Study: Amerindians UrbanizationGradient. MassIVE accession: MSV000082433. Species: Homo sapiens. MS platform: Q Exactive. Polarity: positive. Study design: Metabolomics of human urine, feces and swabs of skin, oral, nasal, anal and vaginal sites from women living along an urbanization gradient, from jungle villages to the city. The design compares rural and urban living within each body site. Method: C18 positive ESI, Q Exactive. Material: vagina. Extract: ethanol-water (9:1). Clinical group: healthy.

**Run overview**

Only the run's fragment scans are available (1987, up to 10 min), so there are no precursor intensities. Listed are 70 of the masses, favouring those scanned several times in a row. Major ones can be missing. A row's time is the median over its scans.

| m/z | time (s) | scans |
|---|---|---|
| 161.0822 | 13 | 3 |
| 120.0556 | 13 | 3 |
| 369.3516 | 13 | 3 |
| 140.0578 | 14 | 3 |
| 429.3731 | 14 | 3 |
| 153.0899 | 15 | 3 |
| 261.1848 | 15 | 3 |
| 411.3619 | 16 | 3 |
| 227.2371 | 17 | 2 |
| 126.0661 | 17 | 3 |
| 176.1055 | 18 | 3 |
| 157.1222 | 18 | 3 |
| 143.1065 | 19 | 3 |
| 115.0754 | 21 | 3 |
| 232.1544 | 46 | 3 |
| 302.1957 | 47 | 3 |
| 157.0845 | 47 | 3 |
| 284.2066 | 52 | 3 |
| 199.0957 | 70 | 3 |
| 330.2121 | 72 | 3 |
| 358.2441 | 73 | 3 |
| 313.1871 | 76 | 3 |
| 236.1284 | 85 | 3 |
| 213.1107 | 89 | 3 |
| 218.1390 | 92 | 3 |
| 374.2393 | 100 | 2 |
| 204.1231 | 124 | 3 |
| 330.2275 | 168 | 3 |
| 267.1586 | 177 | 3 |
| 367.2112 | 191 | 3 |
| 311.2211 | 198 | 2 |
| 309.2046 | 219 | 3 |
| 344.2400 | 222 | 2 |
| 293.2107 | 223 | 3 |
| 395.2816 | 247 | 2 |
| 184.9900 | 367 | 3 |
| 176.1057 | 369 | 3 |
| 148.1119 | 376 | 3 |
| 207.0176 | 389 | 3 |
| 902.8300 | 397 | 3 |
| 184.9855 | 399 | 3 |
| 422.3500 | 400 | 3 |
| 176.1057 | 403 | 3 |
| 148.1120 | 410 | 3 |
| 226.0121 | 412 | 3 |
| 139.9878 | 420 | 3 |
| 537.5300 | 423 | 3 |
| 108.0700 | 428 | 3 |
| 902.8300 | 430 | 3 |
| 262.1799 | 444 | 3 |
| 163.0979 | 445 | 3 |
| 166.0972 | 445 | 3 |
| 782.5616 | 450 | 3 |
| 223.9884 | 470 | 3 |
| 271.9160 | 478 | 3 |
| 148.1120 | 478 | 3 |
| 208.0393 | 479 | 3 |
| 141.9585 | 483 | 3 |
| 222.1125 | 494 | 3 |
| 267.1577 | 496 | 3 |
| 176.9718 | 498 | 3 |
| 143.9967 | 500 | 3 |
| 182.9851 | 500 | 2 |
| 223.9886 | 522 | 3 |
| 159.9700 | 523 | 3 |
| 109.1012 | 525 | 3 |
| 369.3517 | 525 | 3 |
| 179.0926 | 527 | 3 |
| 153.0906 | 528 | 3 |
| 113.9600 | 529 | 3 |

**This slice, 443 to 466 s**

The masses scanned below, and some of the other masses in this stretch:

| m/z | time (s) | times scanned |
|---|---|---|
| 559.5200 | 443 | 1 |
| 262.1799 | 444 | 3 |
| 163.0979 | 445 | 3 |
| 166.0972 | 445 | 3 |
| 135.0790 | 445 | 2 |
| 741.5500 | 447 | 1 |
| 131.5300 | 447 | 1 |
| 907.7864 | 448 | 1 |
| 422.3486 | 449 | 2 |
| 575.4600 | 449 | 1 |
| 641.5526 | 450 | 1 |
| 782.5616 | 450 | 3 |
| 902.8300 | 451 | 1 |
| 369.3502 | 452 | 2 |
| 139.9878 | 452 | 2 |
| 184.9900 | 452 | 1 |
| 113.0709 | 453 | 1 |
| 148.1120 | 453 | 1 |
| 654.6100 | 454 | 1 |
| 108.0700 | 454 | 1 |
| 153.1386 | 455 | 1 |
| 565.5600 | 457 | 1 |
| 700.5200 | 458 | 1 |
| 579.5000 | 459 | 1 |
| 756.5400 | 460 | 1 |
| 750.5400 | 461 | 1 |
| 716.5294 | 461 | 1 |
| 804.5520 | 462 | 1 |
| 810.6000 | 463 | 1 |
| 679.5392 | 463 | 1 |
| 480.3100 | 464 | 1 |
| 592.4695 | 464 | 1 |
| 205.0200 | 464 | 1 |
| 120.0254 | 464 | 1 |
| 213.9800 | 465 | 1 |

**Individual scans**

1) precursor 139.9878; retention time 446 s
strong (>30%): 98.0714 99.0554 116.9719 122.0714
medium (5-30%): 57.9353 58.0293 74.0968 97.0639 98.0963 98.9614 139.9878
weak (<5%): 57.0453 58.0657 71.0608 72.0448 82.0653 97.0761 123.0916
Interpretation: Likely inorganic or metal-containing ion. A better scan would help confirm this.

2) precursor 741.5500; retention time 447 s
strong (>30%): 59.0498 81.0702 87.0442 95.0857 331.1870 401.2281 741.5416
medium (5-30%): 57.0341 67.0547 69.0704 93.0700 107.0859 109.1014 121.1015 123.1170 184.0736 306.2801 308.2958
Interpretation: Low-mass fragments fit 123.1170 C9H15+, 109.1014 C8H13+, 107.0859 C8H11+, 95.0857 C7H11+, 93.0700 C7H9+, 87.0442 C4H7O2+, 81.0702 C6H9+, 69.0704 C5H9+, 67.0547 C5H7+, 59.0498 C3H7O+, 57.0341 C3H5O+. No confident formula. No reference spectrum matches.

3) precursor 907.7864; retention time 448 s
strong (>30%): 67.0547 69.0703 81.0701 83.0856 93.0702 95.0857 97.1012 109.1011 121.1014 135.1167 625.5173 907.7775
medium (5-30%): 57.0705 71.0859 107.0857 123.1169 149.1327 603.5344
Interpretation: Low-mass fragments fit 149.1327 C11H17+, 135.1167 C10H15+, 123.1169 C9H15+, 109.1011 C8H13+, 107.0857 C8H11+, 97.1012 C7H13+, 95.0857 C7H11+, 93.0702 C7H9+, 83.0856 C6H11+, 81.0701 C6H9+, 71.0859 C5H11+, 69.0703 C5H9+, 67.0547 C5H7+, 57.0705 C4H9+. No confident formula. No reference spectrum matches.

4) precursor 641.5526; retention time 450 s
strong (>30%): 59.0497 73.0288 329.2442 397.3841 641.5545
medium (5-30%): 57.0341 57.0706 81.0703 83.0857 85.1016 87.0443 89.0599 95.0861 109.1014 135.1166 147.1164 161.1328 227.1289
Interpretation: Low-mass fragments fit 161.1328 C12H17+, 147.1164 C11H15+, 135.1166 C10H15+, 109.1014 C8H13+, 95.0861 C7H11+, 89.0599 C4H9O2+, 87.0443 C4H7O2+, 85.1016 C6H13+, 83.0857 C6H11+, 81.0703 C6H9+, 73.0288 C3H5O2+, 59.0497 C3H7O+, 57.0706 C4H9+, 57.0341 C3H5O+. Possible markers: 89.0599 (polyethylene glycol unit). No confident formula. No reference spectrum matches.

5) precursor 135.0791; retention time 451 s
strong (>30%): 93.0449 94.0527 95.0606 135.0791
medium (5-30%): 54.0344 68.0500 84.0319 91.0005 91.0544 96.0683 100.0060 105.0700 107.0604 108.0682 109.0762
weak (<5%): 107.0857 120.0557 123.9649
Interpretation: Precursor loses HCN to 108.0682. Low-mass fragments fit 107.0604 C6H7N2+, 105.0700 C8H9+, 95.0606 C5H7N2+, 93.0449 C5H5N2+, 91.0544 C7H7+, 68.0500 C4H6N+. No confident formula. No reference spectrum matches.

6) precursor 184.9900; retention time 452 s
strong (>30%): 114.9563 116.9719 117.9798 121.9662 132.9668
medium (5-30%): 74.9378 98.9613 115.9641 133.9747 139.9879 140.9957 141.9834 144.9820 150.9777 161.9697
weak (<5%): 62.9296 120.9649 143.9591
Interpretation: Likely inorganic or metal-containing ion.

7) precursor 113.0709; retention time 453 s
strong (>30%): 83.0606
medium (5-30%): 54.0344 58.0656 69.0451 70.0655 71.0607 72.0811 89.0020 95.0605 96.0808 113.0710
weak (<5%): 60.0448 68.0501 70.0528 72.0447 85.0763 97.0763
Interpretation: Ion C5H9N2O+, likely [M+H]+ of C5H8N2O; structure open.
Annotated peaks: 113.0710: C5H9N2O+ precursor; 95.0605: C5H7N2+; 83.0606: C4H7N2+; 71.0607: C3H7N2+; 70.0655: C4H8N+; 69.0451: C3H5N2+; 58.0656: C3H8N+; 54.0344: C3H4N+

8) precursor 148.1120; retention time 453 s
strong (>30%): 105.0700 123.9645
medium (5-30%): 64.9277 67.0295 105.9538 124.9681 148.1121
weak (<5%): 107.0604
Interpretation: Ion formula probably C10H14N+. The call may need more than this one scan. Some main peaks are unassigned, so the spectrum may be mixed.

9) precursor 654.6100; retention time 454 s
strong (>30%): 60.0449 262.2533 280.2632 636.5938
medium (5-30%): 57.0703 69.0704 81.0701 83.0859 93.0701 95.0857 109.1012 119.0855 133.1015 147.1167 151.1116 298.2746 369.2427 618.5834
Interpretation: Low-mass fragments fit 147.1167 C11H15+, 119.0855 C9H11+, 109.1012 C8H13+, 95.0857 C7H11+, 93.0701 C7H9+, 83.0859 C6H11+, 81.0701 C6H9+, 69.0704 C5H9+, 60.0449 C2H6NO+, 57.0703 C4H9+. No confident formula. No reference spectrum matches.

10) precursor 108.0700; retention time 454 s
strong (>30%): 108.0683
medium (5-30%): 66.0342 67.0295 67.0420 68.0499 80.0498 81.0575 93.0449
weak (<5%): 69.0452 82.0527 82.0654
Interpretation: Low-mass fragments fit 93.0449 C5H5N2+, 80.0498 C5H6N+, 68.0499 C4H6N+, 67.0295 C3H3N2+, 66.0342 C4H4N+. No confident formula. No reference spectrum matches.

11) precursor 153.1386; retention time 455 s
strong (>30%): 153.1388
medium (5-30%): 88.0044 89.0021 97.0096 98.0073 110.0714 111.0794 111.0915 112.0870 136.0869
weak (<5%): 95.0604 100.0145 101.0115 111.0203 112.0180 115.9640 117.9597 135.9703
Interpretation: The ion is C9H17N2+. A better scan would help confirm this.

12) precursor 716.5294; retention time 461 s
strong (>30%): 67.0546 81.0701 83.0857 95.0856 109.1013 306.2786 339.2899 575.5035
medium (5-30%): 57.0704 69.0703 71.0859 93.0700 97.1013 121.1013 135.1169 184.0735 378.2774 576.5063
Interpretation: Candidate ion formulas, none certain: C39H74NO10+, score 0.69. Under C39H74NO10+: fragments: 575.5035 C37H67O4+, 339.2899 C21H39O3+, 306.2786 C20H36NO+, 135.1169 C10H15+, 109.1013 C8H13+, 97.1013 C7H13+, 95.0856 C7H11+, 93.0700 C7H9+, 83.0857 C6H11+, 81.0701 C6H9+, 71.0859 C5H11+, 69.0703 C5H9+, 67.0546 C5H7+, 57.0704 C4H9+. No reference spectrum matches.

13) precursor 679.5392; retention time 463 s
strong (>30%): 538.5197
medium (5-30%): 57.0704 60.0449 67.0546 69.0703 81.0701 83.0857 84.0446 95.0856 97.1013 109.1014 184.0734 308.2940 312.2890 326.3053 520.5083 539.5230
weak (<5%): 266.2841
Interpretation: The ion is C36H76N2O7P+. Likely class: Organic phosphoric acids and derivatives.
Annotated peaks: 538.5197: C34H68NO3+; 520.5083: C34H66NO2+; 326.3053: C20H40NO2+; 312.2890: C19H38NO2+; 308.2940: C20H38NO+; 266.2841: C18H36N+; 184.0734: C5H15NO4P+; 109.1014: C8H13+; 97.1013: C7H13+; 95.0856: C7H11+; 84.0446: C4H6NO+; 83.0857: C6H11+; 81.0701: C6H9+; 69.0703: C5H9+; 67.0546: C5H7+; 60.0449: C2H6NO+; 57.0704: C4H9+

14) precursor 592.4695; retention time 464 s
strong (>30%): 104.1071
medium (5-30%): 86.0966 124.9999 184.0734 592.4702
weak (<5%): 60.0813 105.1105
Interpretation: Lipid LPC O-24:1 (C32H66NO6P, [M+H]+); chains and positions are not fixed.
Annotated peaks: 592.4702: C32H67NO6P+ precursor; 184.0734: C5H15NO4P+; 124.9999: C2H6O4P+; 104.1071: C5H14NO+; 86.0966: C5H12N+

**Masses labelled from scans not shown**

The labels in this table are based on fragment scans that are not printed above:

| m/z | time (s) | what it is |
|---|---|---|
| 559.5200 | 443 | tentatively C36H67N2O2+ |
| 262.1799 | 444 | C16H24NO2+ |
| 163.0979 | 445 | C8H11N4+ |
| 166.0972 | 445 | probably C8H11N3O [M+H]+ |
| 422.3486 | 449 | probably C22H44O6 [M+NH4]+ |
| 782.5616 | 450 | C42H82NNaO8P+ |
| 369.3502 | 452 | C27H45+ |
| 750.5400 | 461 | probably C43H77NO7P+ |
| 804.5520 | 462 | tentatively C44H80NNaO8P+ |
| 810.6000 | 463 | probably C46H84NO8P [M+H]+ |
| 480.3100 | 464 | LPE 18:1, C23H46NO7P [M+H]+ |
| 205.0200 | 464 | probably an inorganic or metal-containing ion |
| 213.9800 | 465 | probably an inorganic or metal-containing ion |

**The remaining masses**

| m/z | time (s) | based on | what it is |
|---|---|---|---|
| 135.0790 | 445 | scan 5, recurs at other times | unlabelled (perhaps background, or a peak's tail) |
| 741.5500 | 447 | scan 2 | unlabelled |
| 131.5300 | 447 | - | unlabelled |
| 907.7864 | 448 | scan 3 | unlabelled |
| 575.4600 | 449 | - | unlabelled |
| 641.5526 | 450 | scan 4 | unlabelled |
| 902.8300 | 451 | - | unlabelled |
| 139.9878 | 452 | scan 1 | probably an inorganic or metal-containing ion |
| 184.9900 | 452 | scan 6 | probably an inorganic or metal-containing ion |
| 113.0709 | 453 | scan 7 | probably C5H8N2O [M+H]+ |
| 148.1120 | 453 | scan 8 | tentatively C10H14N+ (the spectrum may be mixed) |
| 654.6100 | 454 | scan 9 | unlabelled |
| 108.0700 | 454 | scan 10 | unlabelled |
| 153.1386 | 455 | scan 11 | probably C9H17N2+ |
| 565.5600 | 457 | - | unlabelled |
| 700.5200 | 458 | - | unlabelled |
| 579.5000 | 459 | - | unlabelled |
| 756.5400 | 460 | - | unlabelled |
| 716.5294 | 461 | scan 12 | unlabelled |
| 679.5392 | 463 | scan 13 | C36H76N2O7P+ |
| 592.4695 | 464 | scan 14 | LPC O-24:1, C32H66NO6P [M+H]+ |
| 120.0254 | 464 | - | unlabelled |